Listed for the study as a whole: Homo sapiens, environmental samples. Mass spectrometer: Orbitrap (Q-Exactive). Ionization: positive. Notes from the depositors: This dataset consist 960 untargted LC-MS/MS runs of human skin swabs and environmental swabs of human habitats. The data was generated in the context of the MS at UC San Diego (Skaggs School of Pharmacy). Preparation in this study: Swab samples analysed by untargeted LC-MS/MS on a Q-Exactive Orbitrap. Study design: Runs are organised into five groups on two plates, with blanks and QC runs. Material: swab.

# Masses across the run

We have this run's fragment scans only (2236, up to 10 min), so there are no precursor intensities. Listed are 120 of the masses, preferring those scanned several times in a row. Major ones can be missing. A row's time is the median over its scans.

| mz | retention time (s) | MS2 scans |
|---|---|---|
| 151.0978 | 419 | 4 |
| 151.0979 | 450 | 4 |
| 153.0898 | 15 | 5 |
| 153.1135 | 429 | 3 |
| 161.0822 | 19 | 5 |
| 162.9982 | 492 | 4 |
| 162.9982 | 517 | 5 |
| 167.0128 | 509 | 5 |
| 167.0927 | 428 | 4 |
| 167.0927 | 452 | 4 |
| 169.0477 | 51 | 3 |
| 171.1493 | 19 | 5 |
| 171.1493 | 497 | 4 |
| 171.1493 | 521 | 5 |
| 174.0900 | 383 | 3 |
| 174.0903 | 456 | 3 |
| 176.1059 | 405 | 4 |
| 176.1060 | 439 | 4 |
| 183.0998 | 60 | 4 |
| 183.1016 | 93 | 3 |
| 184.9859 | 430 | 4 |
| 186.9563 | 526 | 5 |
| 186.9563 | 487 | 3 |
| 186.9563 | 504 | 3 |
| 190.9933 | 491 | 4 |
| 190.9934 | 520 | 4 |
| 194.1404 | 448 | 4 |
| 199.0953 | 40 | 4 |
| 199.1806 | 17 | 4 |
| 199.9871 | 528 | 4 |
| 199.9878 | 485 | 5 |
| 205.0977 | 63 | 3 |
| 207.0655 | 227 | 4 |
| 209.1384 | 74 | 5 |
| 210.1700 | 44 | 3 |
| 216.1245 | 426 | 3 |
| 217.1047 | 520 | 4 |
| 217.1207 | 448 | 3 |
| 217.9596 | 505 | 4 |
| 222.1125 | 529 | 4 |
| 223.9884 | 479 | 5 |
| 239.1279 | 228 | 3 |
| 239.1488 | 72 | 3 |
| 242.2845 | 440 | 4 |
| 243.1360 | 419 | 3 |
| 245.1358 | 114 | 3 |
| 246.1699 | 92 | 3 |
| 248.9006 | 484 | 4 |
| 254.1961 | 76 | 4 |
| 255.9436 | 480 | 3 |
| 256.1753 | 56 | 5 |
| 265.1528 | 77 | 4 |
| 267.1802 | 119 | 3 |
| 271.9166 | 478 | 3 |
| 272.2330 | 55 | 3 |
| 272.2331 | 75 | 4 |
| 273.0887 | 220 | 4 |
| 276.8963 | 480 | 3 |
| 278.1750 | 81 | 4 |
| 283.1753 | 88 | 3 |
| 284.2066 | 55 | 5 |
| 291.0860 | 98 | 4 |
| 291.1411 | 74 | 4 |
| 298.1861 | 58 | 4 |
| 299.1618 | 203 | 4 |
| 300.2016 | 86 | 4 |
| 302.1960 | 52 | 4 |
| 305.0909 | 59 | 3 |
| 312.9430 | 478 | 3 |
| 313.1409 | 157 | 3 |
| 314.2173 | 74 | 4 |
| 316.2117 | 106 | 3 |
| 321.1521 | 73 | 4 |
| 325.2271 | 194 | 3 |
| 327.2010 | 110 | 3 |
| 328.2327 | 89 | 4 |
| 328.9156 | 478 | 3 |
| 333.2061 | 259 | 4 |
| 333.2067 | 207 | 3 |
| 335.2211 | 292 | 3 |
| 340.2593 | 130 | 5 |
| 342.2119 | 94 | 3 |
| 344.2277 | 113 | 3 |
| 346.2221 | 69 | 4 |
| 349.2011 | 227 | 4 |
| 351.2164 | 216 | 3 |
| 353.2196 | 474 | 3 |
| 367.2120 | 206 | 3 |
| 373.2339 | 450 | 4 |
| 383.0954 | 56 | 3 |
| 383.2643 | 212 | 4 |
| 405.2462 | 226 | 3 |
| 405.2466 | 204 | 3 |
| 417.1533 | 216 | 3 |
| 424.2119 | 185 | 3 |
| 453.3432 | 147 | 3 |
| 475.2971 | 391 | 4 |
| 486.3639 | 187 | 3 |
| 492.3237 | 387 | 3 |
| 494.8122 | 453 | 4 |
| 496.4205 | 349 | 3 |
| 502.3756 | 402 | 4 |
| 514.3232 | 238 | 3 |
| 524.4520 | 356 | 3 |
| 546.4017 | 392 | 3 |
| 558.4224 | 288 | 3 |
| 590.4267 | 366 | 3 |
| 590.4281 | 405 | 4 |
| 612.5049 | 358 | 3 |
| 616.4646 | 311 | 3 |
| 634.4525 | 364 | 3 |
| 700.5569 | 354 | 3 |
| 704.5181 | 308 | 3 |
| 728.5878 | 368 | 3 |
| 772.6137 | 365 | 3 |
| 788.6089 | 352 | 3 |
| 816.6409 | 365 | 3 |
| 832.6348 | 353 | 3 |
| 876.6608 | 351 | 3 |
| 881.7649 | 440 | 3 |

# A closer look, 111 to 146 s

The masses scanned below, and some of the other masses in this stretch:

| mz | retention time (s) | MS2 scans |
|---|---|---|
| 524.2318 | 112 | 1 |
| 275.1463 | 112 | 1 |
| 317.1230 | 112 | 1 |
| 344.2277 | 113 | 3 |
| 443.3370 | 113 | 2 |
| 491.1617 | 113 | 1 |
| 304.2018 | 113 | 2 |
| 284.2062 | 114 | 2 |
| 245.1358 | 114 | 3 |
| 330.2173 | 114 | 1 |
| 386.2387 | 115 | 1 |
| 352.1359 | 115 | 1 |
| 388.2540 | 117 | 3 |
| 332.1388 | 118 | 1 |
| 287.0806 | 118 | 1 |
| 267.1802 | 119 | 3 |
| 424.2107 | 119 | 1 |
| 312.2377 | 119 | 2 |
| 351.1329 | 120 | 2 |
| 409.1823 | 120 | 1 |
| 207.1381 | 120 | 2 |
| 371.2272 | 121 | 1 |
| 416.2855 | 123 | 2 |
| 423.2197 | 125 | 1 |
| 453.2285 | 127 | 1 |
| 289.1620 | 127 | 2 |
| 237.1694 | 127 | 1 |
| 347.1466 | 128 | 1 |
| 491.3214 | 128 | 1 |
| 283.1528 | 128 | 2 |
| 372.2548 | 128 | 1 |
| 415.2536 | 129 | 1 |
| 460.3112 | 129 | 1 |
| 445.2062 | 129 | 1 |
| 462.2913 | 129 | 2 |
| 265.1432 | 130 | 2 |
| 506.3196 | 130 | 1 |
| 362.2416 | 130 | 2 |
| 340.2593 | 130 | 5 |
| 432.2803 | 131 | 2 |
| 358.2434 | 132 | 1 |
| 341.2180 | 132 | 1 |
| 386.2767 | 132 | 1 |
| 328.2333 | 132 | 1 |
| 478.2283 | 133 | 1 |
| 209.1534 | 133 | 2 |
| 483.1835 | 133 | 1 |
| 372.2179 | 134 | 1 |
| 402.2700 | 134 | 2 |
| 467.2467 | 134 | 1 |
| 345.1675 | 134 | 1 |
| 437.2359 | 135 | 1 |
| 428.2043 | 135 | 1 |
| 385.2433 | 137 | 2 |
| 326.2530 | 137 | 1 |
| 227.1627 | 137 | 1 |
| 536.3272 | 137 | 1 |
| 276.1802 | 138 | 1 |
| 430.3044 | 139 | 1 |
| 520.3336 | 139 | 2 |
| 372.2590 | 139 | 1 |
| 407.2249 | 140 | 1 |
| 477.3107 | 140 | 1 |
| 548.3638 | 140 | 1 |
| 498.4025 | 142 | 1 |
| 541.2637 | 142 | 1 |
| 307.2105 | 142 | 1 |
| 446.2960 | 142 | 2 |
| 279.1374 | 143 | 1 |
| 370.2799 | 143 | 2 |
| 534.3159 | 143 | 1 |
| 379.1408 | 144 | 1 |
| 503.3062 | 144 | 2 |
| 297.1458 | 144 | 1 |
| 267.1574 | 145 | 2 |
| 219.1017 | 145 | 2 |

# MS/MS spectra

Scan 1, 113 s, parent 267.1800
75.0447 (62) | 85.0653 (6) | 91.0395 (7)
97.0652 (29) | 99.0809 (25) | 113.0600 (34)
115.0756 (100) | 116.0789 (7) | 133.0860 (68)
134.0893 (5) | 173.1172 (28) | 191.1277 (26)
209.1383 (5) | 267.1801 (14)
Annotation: Ion formula C12H27O6+; adduct and structure open.
Peaks: 75.0447 = C3H7O2+ | 85.0653 = C5H9O+ | 91.0395 = C3H7O3+ | 97.0652 = C6H9O+ | 99.0809 = C6H11O+ | 113.0600 = C6H9O2+ | 115.0756 = C6H11O2+ | 173.1172 = C9H17O3+ | 191.1277 = C9H19O4+ | 209.1383 = C9H21O5+ | 267.1801 = precursor

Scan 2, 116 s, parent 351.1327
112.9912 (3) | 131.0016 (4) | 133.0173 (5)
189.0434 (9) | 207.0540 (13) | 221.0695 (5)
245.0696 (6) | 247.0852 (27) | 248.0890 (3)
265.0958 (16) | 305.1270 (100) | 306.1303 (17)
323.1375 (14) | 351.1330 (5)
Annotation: Neutral losses: CO to 323.1375, CH2O2 to 305.1270. No confident formula. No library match.

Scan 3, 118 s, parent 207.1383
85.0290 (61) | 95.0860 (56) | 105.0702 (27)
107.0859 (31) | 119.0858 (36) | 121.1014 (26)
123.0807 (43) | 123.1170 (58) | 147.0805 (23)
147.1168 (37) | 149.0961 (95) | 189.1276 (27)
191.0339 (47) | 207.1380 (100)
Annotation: Ion formula C13H19O2+; adduct and structure open.
Peaks: 85.0290 = C4H5O2+ | 95.0860 = C7H11+ | 105.0702 = C8H9+ | 107.0859 = C8H11+ | 119.0858 = C9H11+ | 121.1014 = C9H13+ | 123.0807 = C8H11O+ | 123.1170 = C9H15+ | 147.0805 = C10H11O+ | 147.1168 = C11H15+ | 149.0961 = C10H13O+ | 189.1276 = C13H17O+ | 207.1380 = precursor

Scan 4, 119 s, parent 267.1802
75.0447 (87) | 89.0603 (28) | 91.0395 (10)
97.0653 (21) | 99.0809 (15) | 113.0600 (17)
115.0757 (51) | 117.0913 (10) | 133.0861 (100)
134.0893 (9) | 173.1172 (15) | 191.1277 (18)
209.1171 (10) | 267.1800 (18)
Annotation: Ion formula C12H27O6+; adduct and structure open.
Peaks: 75.0447 = C3H7O2+ | 89.0603 = C4H9O2+ | 91.0395 = C3H7O3+ | 97.0653 = C6H9O+ | 99.0809 = C6H11O+ | 113.0600 = C6H9O2+ | 115.0757 = C6H11O2+ | 117.0913 = C6H13O2+ | 173.1172 = C9H17O3+ | 191.1277 = C9H19O4+ | 267.1800 = precursor

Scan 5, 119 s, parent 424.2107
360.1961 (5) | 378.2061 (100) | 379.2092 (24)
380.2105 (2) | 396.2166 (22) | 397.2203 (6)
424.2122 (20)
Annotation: Tentative composition C25H30NO5+.
Peaks: 360.1961 = C24H26NO2+ | 378.2061 = C24H28NO3+ | 396.2166 = C24H30NO4+ | 424.2122 = precursor

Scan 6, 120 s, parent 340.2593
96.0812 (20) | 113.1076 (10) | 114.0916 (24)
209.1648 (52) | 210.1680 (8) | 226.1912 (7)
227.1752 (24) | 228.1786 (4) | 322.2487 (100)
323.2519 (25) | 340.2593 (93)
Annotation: Ion formula C18H34N3O3+; adduct and structure open. Class: Lactams.
Peaks: 96.0812 = C6H10N+ | 113.1076 = C6H13N2+ | 114.0916 = C6H12NO+ | 209.1648 = C12H21N2O+ | 226.1912 = C12H24N3O+ | 227.1752 = C12H23N2O2+ | 322.2487 = C18H32N3O2+ | 340.2593 = precursor

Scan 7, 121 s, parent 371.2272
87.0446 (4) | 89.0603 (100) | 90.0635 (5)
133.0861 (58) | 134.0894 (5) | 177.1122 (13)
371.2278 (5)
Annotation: Octaethylene glycol, OCCOCCOCCOCCOCCOCCOCCOCCO; C16H34O9, [M+H]+. No standard was run. Class: Organooxygen compounds.
Candidates for C16H34O9 [M+H]+, with the chance of each: 0.92 Octaethylene glycol, OCCOCCOCCOCCOCCOCCOCCOCCO | 0.08 none of these
Peaks: 89.0603 = C4H9O2+ (piece *CCOCCO) | 177.1122 = C8H17O4+ (piece *CCOCCOCCOCCO) | 371.2278 = precursor

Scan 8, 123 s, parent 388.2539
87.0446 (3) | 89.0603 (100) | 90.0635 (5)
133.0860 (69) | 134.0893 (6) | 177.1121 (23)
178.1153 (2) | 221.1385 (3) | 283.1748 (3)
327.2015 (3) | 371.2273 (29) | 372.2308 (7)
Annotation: Elutes with scan 7, and the two masses fit one molecule, C16H34O9, as [M+H]+ there and [M+NH4]+ here. Octaethylene glycol, OCCOCCOCCOCCOCCOCCOCCOCCO; C16H34O9, [M+NH4]+. No standard was run. Class: Organooxygen compounds.
Candidates for C16H34O9 [M+NH4]+, with the chance of each: 0.90 Octaethylene glycol, OCCOCCOCCOCCOCCOCCOCCOCCO | 0.10 none of these
Peaks: 89.0603 = C4H9O2+ (piece *CCOCCO) | 177.1121 = C8H17O4+ (piece *CCOCCOCCOCCO) | 371.2273 = C16H35O9+

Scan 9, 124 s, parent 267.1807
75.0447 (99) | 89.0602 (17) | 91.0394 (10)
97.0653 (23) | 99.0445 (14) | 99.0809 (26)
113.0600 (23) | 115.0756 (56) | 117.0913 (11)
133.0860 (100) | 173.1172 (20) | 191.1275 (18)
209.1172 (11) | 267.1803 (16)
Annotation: Likely formula C12H26O6 ([M+H]+, ion C12H27O6+).
Candidates for C12H26O6 [M+H]+, with the chance of each: 0.17 1-[2,3-bis(2-hydroxypropoxy)propoxy]propan-2-ol, CC(O)COCC(COCC(C)O)OCC(C)O | 0.07 CC(O)COCC(O)COCC(C)OCC(C)O (in silico) | 0.04 3-[2,3-bis(3-hydroxypropoxy)propoxy]propan-1-ol, OCCCOCC(COCCCO)OCCCO | 0.04 2-[2,3-bis(2-hydroxypropoxy)propoxy]propan-1-ol, CC(O)COCC(COC(C)CO)OCC(C)O | 0.68 none of these
Peaks: 75.0447 = C3H7O2+ | 89.0602 = C4H9O2+ | 91.0394 = C3H7O3+ | 97.0653 = C6H9O+ | 99.0445 = C5H7O2+ | 99.0809 = C6H11O+ | 113.0600 = C6H9O2+ | 115.0756 = C6H11O2+ | 117.0913 = C6H13O2+ | 173.1172 = C9H17O3+ | 191.1275 = C9H19O4+ | 267.1803 = precursor

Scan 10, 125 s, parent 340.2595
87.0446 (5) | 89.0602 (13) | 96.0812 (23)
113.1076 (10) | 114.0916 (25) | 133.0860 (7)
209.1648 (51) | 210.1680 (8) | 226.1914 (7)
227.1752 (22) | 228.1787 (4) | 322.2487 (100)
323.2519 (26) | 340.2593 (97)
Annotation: Ion formula C18H34N3O3+; adduct and structure open.
Peaks: 87.0446 = C4H7O2+ | 96.0812 = C6H10N+ | 113.1076 = C6H13N2+ | 114.0916 = C6H12NO+ | 209.1648 = C12H21N2O+ | 226.1914 = C12H24N3O+ | 227.1752 = C12H23N2O2+ | 322.2487 = C18H32N3O2+ | 340.2593 = precursor

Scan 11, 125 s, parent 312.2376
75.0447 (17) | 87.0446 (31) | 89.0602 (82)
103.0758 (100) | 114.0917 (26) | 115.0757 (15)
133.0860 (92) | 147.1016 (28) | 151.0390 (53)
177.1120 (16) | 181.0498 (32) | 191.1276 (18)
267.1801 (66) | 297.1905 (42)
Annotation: Ion formula C14H34NO6+; adduct and structure open.
Peaks: 75.0447 = C3H7O2+ | 87.0446 = C4H7O2+ | 89.0602 = C4H9O2+ | 103.0758 = C5H11O2+ | 115.0757 = C6H11O2+ | 147.1016 = C7H15O3+ | 267.1801 = C12H27O6+

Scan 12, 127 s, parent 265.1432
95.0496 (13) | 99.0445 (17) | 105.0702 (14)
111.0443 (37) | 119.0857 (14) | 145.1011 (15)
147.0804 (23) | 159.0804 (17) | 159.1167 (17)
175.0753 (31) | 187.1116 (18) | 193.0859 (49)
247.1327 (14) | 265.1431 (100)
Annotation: Ion formula C15H21O4+; adduct and structure open.
Peaks: 95.0496 = C6H7O+ | 99.0445 = C5H7O2+ | 105.0702 = C8H9+ | 111.0443 = C6H7O2+ | 119.0857 = C9H11+ | 145.1011 = C11H13+ | 147.0804 = C10H11O+ | 159.0804 = C11H11O+ | 159.1167 = C12H15+ | 175.0753 = C11H11O2+ | 187.1116 = C13H15O+ | 193.0859 = C11H13O3+ | 247.1327 = C15H19O3+ | 265.1431 = precursor

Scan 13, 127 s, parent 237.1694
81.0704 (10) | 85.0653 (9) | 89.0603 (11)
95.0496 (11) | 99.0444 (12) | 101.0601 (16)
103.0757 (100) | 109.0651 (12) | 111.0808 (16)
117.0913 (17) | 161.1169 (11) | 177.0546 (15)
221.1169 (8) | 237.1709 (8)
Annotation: Likely formula C11H24O5 ([M+H]+, ion C11H25O5+).
Peaks: 81.0704 = C6H9+ | 85.0653 = C5H9O+ | 89.0603 = C4H9O2+ | 95.0496 = C6H7O+ | 99.0444 = C5H7O2+ | 101.0601 = C5H9O2+ | 103.0757 = C5H11O2+ | 109.0651 = C7H9O+ | 111.0808 = C7H11O+ | 117.0913 = C6H13O2+ | 161.1169 = C8H17O3+ | 237.1709 = precursor

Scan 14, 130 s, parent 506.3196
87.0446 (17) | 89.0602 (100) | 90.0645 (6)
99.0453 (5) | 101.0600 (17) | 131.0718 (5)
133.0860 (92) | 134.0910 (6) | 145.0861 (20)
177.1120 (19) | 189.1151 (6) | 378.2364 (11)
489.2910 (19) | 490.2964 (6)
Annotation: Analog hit: dodecaethylene glycol | OCCOCCOCCOCCOCCOCCOCCOCCOCCOCCOCCOCCO | [M+NH4]+ | delta -58.0419 | -C3H6O. (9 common, 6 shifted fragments) So [M+NH4]+ of C21H44O12. The formula is firmer than the structure.
Peaks: 87.0446 = C4H7O2+ | 89.0602 = C4H9O2+ | 177.1120 = C8H17O4+ | 489.2910 = C21H45O12+

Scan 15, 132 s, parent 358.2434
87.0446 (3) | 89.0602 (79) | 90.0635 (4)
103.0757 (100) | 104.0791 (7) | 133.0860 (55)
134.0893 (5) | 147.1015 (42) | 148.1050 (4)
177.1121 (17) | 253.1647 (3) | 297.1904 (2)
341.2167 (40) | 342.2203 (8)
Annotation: Likely COCCOCCOCCOCCOCCOCCOCCO (C15H32O8, [M+NH4]+). Class: Organooxygen compounds.
Candidates for C15H32O8 [M+NH4]+, with the chance of each: 0.76 COCCOCCOCCOCCOCCOCCOCCO | 0.24 none of these
Peaks: 89.0602 = C4H9O2+ | 103.0757 = C5H11O2+ (piece *CCOCCOC) | 147.1015 = C7H15O3+ (piece *CCOCCOCCOC) | 177.1121 = C8H17O4+ | 341.2167 = C15H33O8+

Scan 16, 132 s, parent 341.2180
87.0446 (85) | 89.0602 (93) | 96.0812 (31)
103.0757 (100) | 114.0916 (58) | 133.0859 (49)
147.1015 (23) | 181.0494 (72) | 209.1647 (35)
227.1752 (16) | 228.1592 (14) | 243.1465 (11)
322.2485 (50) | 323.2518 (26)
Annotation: Comes out with scan 15, and the two masses fit one molecule, C15H32O8, as [M+NH4]+ there and [M+H]+ here. That would make the ion C15H33O8+.
Candidates for C15H32O8 [M+H]+, with the chance of each: 0.34 COCCOCCOCCOCCOCCOCCOCCO | 0.66 none of these
Peaks: 87.0446 = C4H7O2+ | 89.0602 = C4H9O2+ | 103.0757 = C5H11O2+ | 147.1015 = C7H15O3+

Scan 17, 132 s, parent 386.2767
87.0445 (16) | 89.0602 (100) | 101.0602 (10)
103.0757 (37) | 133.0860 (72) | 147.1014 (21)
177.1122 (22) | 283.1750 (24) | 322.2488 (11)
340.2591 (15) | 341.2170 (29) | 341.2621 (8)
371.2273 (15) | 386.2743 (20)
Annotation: Tentative composition C17H40NO8+.
Peaks: 87.0445 = C4H7O2+ | 89.0602 = C4H9O2+ | 101.0602 = C5H9O2+ | 103.0757 = C5H11O2+ | 147.1014 = C7H15O3+ | 177.1122 = C8H17O4+ | 283.1750 = C12H27O7+ | 341.2170 = C15H33O8+ | 386.2743 = precursor

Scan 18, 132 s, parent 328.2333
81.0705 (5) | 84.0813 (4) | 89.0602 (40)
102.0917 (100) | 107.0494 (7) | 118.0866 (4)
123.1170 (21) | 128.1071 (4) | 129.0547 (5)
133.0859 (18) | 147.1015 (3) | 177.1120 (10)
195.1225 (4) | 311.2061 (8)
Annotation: Tentative composition C14H34NO7+. This scan alone may not settle the call.
Peaks: 81.0705 = C6H9+ | 89.0602 = C4H9O2+ | 107.0494 = C7H7O+ | 123.1170 = C9H15+ | 129.0547 = C6H9O3+ | 177.1120 = C8H17O4+ | 195.1225 = C8H19O5+ | 311.2061 = C14H31O7+

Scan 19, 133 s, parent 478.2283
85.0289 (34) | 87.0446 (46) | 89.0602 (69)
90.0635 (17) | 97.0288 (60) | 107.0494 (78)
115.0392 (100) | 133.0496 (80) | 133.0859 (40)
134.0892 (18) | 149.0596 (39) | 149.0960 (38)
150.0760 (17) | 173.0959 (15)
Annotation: [M+NH4]+ of C21H32O11; a weak lead is CC(CCc1ccc(O)cc1)OC1OC(COC2OCC(O)(CO)C2O)C(O)C(O)C1O or something close to it. Class: Fatty Acyls.
Peaks: 85.0289 = C4H5O2+ | 87.0446 = C4H7O2+ | 89.0602 = C4H9O2+ | 97.0288 = C5H5O2+ | 107.0494 = C7H7O+ | 115.0392 = C5H7O3+ | 133.0496 = C5H9O4+ | 149.0596 = C9H9O2+ | 149.0960 = C10H13O+ | 150.0760 = C5H12NO4+ | 173.0959 = C12H13O+

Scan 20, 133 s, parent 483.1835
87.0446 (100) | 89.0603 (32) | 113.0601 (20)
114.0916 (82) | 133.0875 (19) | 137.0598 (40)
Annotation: Appears at about the same time as scan 19, and the two masses fit one molecule, C21H32O11, as [M+NH4]+ there and [M+Na]+ here. So this ion is probably C21H32NaO11+.
Peaks: 87.0446 = C4H7O2+ | 89.0603 = C4H9O2+ | 113.0601 = C6H9O2+ | 137.0598 = C8H9O2+

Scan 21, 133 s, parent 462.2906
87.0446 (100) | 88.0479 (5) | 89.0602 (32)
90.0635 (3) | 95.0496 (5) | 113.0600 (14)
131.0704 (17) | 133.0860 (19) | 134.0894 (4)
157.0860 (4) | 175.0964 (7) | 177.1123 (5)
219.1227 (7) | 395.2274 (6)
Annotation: Likely formula C19H40O11 ([M+NH4]+, ion C19H44NO11+). Class: Organooxygen compounds.
Candidates for C19H40O11 [M+NH4]+, with the chance of each: 0.18 COC(O)COCCOCCOCCOCCOCCOCCOCCOCCO | 0.05 OCCOCCOCCOCCOCCOCCOCCOCCOCCOCO | 0.77 none of these
Peaks: 87.0446 = C4H7O2+ | 89.0602 = C4H9O2+ | 95.0496 = C6H7O+ | 113.0600 = C6H9O2+ | 131.0704 = C6H11O3+ | 157.0860 = C8H13O3+ | 175.0964 = C8H15O4+ | 177.1123 = C8H17O4+ | 219.1227 = C10H19O5+ | 395.2274 = C18H35O9+

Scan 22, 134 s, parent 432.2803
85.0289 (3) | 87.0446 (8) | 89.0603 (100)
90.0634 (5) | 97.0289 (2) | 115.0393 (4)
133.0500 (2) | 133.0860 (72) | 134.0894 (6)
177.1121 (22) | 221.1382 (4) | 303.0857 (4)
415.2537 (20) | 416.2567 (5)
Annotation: Likely Nonaethylene glycol, OCCOCCOCCOCCOCCOCCOCCOCCOCCO (C18H38O10, [M+NH4]+). Class: Organooxygen compounds.
Candidates for C18H38O10 [M+NH4]+, with the chance of each: 0.87 Nonaethylene glycol, OCCOCCOCCOCCOCCOCCOCCOCCOCCO | 0.13 none of these
Peaks: 87.0446 = C4H7O2+ | 89.0603 = C4H9O2+ (piece *CCOCCO) | 177.1121 = C8H17O4+ (piece *CCOCCOCCOCCO) | 221.1382 = C10H21O5+ (piece *CCOCCOCCOCCOCCO) | 415.2537 = C18H39O10+

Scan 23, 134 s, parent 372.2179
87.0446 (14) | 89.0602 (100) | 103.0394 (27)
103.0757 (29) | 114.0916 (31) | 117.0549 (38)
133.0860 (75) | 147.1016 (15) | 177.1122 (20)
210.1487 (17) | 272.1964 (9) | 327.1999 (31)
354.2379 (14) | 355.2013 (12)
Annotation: By mass alone: 147.1016 C7H15O3+, 117.0549 C5H9O3+, 114.0916 C6H12NO+, 103.0757 C5H11O2+, 103.0394 C4H7O3+, 89.0602 C4H9O2+, 87.0446 C4H7O2+. Often a marker: 89.0602 (polyethylene glycol unit); isomers are possible. No confident formula. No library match.

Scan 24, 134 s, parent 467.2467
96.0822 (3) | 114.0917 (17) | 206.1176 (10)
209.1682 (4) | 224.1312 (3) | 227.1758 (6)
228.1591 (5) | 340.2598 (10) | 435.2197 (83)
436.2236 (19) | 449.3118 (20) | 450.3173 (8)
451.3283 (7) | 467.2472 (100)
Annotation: Comes out with scan 21, and together they fit one molecule, C19H40O11, as [M+NH4]+ there and [M+Na]+ here. So this ion is probably C19H40NaO11+.
Peaks: 435.2197 = C18H36NaO10+ | 467.2472 = precursor

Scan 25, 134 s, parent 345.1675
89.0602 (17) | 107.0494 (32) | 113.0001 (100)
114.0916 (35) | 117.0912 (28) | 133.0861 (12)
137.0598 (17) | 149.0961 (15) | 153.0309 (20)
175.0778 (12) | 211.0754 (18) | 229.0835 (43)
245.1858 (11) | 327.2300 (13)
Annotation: Tentative composition C18H26NaO5+.
Candidates for C18H26O5 [M+Na]+, with the chance of each: 0.25 Cytosporone b, CCCCCCCC(=O)c1c(O)cc(O)cc1CC(=O)OCC | 0.04 rezishanone D, CC=CCCC(=O)C1=C(O)C2(C)C(=O)C(C)(O)C1CC2OCC | 0.71 none of these
Peaks: 107.0494 = C7H7O+ | 117.0912 = C6H13O2+ | 137.0598 = C8H9O2+ | 149.0961 = C10H13O+ | 153.0309 = C9H6NaO+ | 229.0835 = C12H14NaO3+

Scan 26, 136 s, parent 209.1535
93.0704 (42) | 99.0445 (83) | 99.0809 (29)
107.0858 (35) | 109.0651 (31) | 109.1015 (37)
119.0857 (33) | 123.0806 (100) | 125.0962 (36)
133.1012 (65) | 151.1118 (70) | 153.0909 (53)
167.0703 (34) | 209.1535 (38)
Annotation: Precursor ion composition C13H21O2+; no structure assigned.
Peaks: 93.0704 = C7H9+ | 99.0445 = C5H7O2+ | 99.0809 = C6H11O+ | 107.0858 = C8H11+ | 109.0651 = C7H9O+ | 109.1015 = C8H13+ | 119.0857 = C9H11+ | 123.0806 = C8H11O+ | 125.0962 = C8H13O+ | 151.1118 = C10H15O+ | 153.0909 = C9H13O2+ | 209.1535 = precursor

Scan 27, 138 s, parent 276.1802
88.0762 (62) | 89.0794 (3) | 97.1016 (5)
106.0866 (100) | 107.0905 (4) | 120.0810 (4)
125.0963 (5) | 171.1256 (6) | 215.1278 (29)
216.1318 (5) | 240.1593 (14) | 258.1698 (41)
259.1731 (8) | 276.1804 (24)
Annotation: Likely formula C13H25NO5 ([M+H]+, ion C13H26NO5+).
Candidates for C13H25NO5 [M+H]+, with the chance of each: 0.19 O=C(O)CCCCCCCC(=O)OCCNCCO (in silico) | 0.05 O=C(O)CCCCCCCC(=O)N(CCO)CCO (in silico) | 0.76 none of these
Peaks: 88.0762 = C4H10NO+ | 97.1016 = C7H13+ | 106.0866 = C4H12NO2+ | 120.0810 = C8H10N+ | 125.0963 = C8H13O+ | 215.1278 = C11H19O4+ | 240.1593 = C13H22NO3+ | 258.1698 = C13H24NO4+ | 276.1804 = precursor

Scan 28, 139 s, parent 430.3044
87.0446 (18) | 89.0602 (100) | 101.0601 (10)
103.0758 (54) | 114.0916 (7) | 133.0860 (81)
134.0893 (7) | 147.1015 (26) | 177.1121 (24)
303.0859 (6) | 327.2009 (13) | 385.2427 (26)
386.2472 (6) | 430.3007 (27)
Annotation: Tentative composition C20H40N5O5+. This spectrum alone may not be enough to confirm it.
Peaks: 87.0446 = C4H7O2+ | 101.0601 = C5H9O2+ | 103.0758 = C5H11O2+ | 114.0916 = C6H12NO+ | 147.1015 = C7H15O3+ | 430.3007 = precursor

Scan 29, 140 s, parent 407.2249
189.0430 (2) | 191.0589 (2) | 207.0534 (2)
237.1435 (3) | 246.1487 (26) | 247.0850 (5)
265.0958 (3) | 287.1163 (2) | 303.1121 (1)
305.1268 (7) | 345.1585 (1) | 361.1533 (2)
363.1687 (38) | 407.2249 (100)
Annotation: Ion formula C17H36NaO9+; adduct and structure open. This ion alone may not settle the call.

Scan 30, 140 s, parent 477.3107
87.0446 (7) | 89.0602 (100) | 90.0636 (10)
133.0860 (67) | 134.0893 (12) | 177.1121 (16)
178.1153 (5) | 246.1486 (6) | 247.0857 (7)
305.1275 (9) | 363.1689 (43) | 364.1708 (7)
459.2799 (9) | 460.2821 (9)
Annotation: Likely decaethylene glycol, OCCOCCOCCOCCOCCOCCOCCOCCOCCOCCO (C20H42O11, [M+NH4]+). The selected precursor is its M+1 isotope peak.

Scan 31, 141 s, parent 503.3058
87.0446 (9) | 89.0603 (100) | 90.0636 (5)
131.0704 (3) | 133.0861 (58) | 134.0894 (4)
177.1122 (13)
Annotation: Putatively undecaethylene glycol (C22H46O12, [M+H]+): OCCOCCOCCOCCOCCOCCOCCOCCOCCOCCOCCO. (Organooxygen compounds).
Peaks: 87.0446 = C4H7O2+ | 89.0603 = C4H9O2+ (piece *CCOCCO) | 131.0704 = C6H11O3+ | 177.1122 = C8H17O4+ (piece *CCOCCOCCOCCO)

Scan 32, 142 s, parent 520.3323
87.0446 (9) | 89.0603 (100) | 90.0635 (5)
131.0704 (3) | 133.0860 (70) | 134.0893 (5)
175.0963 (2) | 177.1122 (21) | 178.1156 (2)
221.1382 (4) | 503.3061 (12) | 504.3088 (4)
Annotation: Appears at about the same time as scan 31, and the two masses fit one molecule, C22H46O12, as [M+H]+ there and [M+NH4]+ here. [M+NH4]+, C22H46O12, OCCOCCOCCOCCOCCOCCOCCOCCOCCOCCOCCO, undecaethylene glycol [level 2]. Belongs to Organic oxygen compounds > Organooxygen compounds.
Peaks: 87.0446 = C4H7O2+ | 89.0603 = C4H9O2+ (piece *CCOCCO) | 131.0704 = C6H11O3+ | 175.0963 = C8H15O4+ | 177.1122 = C8H17O4+ (piece *CCOCCOCCOCCO) | 221.1382 = C10H21O5+ (piece *CCOCCOCCOCCOCCO) | 503.3061 = C22H47O12+

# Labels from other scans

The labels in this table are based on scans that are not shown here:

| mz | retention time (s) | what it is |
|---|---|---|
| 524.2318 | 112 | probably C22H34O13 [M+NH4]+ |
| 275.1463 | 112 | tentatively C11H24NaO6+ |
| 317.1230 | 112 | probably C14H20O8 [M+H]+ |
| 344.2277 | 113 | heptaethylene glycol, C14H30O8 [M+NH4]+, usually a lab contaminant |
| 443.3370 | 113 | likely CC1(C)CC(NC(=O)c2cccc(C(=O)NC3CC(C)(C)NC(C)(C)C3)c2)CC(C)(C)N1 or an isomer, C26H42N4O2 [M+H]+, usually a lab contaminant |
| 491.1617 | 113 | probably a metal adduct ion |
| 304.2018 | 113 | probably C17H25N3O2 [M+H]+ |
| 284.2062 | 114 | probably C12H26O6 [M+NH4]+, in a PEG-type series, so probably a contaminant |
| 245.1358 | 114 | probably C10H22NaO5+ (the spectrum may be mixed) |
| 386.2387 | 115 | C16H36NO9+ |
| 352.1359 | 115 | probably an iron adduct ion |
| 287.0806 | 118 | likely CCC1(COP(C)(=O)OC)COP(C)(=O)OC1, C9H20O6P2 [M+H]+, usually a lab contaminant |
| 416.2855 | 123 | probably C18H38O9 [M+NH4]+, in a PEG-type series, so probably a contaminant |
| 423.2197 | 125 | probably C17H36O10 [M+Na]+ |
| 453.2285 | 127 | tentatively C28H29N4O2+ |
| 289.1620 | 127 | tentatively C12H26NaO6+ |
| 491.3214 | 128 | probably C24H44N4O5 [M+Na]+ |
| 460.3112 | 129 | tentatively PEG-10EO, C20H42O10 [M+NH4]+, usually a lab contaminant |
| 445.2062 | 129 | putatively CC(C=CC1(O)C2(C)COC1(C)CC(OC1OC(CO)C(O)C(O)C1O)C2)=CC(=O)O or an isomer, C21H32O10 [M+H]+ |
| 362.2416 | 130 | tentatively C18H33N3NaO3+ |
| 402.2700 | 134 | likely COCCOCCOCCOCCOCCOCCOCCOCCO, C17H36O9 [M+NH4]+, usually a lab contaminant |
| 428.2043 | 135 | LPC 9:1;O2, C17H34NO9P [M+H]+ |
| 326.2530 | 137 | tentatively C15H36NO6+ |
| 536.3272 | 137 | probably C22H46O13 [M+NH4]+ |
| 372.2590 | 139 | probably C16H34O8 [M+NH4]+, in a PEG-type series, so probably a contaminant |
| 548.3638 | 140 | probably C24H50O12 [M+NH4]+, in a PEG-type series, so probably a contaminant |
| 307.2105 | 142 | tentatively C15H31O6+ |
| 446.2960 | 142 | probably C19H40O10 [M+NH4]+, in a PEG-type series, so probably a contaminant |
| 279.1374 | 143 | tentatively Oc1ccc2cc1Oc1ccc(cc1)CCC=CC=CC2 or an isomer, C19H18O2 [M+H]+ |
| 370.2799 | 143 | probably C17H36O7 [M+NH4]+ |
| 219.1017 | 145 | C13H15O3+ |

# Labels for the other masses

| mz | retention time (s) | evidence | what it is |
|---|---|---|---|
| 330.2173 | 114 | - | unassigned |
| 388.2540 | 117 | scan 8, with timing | probably [M+NH4]+ of the molecule that gives 371.2272 (Octaethylene glycol), usually a lab contaminant |
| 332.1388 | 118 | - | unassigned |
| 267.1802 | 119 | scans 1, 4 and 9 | probably C12H26O6 [M+H]+ |
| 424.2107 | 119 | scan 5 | tentatively C25H30NO5+ |
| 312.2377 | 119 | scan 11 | C14H34NO6+ |
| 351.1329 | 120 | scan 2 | unassigned |
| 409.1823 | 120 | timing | probably [M+K]+ of the molecule that gives 371.2272 (Octaethylene glycol), usually a lab contaminant |
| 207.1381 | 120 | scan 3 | C13H19O2+ |
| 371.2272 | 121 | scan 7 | Octaethylene glycol, C16H34O9 [M+H]+, usually a lab contaminant |
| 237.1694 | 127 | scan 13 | probably C11H24O5 [M+H]+ |
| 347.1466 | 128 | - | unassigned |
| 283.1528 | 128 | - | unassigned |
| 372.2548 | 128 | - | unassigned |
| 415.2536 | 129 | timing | probably [M+H]+ of the molecule that gives 432.2803 (likely Nonaethylene glycol), usually a lab contaminant |
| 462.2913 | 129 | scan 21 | probably C19H40O11 [M+NH4]+ |
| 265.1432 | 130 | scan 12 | C15H21O4+ |
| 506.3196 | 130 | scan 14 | probably C21H44O12 [M+NH4]+ |
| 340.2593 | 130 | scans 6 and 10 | C18H34N3O3+ |
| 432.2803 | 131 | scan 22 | likely Nonaethylene glycol, C18H38O10 [M+NH4]+, usually a lab contaminant |
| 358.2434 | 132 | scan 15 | likely COCCOCCOCCOCCOCCOCCOCCO, C15H32O8 [M+NH4]+, usually a lab contaminant |
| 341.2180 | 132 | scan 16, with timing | probably [M+H]+ of the molecule that gives 358.2434 (likely COCCOCCOCCOCCOCCOCCOCCO), usually a lab contaminant |
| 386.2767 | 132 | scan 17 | tentatively C17H40NO8+ |
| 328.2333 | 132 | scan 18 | tentatively C14H34NO7+, in a PEG-type series, so probably a contaminant |
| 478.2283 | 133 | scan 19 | tentatively CC(CCc1ccc(O)cc1)OC1OC(COC2OCC(O)(CO)C2O)C(O)C(O)C1O or an isomer, C21H32O11 [M+NH4]+ |
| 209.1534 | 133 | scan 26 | C13H21O2+ |
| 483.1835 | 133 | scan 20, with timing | probably [M+Na]+ of the molecule that gives 478.2283 (C21H32O11) |
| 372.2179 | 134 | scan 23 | unassigned |
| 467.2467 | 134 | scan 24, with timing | probably [M+Na]+ of the molecule that gives 462.2913 (C19H40O11) |
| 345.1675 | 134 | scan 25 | tentatively C18H26NaO5+ |
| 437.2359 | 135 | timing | probably [M+Na]+ of the molecule that gives 432.2803 (likely Nonaethylene glycol), usually a lab contaminant |
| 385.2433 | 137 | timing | probably [M+H]+ of the molecule that gives 402.2700 (likely COCCOCCOCCOCCOCCOCCOCCOCCO), usually a lab contaminant |
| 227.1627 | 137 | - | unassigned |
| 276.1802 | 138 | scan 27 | probably C13H25NO5 [M+H]+ |
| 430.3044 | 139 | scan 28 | tentatively C20H40N5O5+ |
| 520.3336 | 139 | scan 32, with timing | probably [M+NH4]+ of the molecule that gives 503.3062 (putatively undecaethylene glycol), usually a lab contaminant |
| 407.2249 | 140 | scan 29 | probably C17H36NaO9+ |
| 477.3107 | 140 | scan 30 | perhaps an isotope peak of C20H46NO11+ |
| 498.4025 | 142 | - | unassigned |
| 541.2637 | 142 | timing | probably [M+K]+ of the molecule that gives 503.3062 (putatively undecaethylene glycol), usually a lab contaminant |
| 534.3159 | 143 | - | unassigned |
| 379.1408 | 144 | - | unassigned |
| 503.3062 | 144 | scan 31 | putatively undecaethylene glycol, C22H46O12 [M+H]+, usually a lab contaminant |
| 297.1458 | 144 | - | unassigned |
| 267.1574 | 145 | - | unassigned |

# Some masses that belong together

- At 121 s, 3 masses probably come from one molecule, Octaethylene glycol (C16H34O9), usually a lab contaminant: 371.2272 [M+H]+, 388.2540 [M+NH4]+ and 409.1823 [M+K]+.
- At 129 s, 2 masses probably come from one molecule, C19H40O11: 462.2913 [M+NH4]+ and 467.2467 [M+Na]+.
- At 131 s, 3 masses probably come from one molecule, likely Nonaethylene glycol (C18H38O10), usually a lab contaminant: 432.2803 [M+NH4]+, 415.2536 [M+H]+ and 437.2359 [M+Na]+.
- At 132 s, 2 masses probably come from one molecule, likely COCCOCCOCCOCCOCCOCCOCCO (C15H32O8), usually a lab contaminant: 358.2434 [M+NH4]+ and 341.2180 [M+H]+.
- At 133 s, 2 masses probably come from one molecule, tentatively CC(CCc1ccc(O)cc1)OC1OC(COC2OCC(O)(CO)C2O)C(O)C(O)C1O or an isomer (C21H32O11): 478.2283 [M+NH4]+ and 483.1835 [M+Na]+.
- At 134 s, 2 masses probably come from one molecule, likely COCCOCCOCCOCCOCCOCCOCCOCCO (C17H36O9), usually a lab contaminant: 402.2700 [M+NH4]+ and 385.2433 [M+H]+.
- At 144 s, 3 masses probably come from one molecule, putatively undecaethylene glycol (C22H46O12), usually a lab contaminant: 503.3062 [M+H]+, 520.3336 [M+NH4]+ and 541.2637 [M+K]+.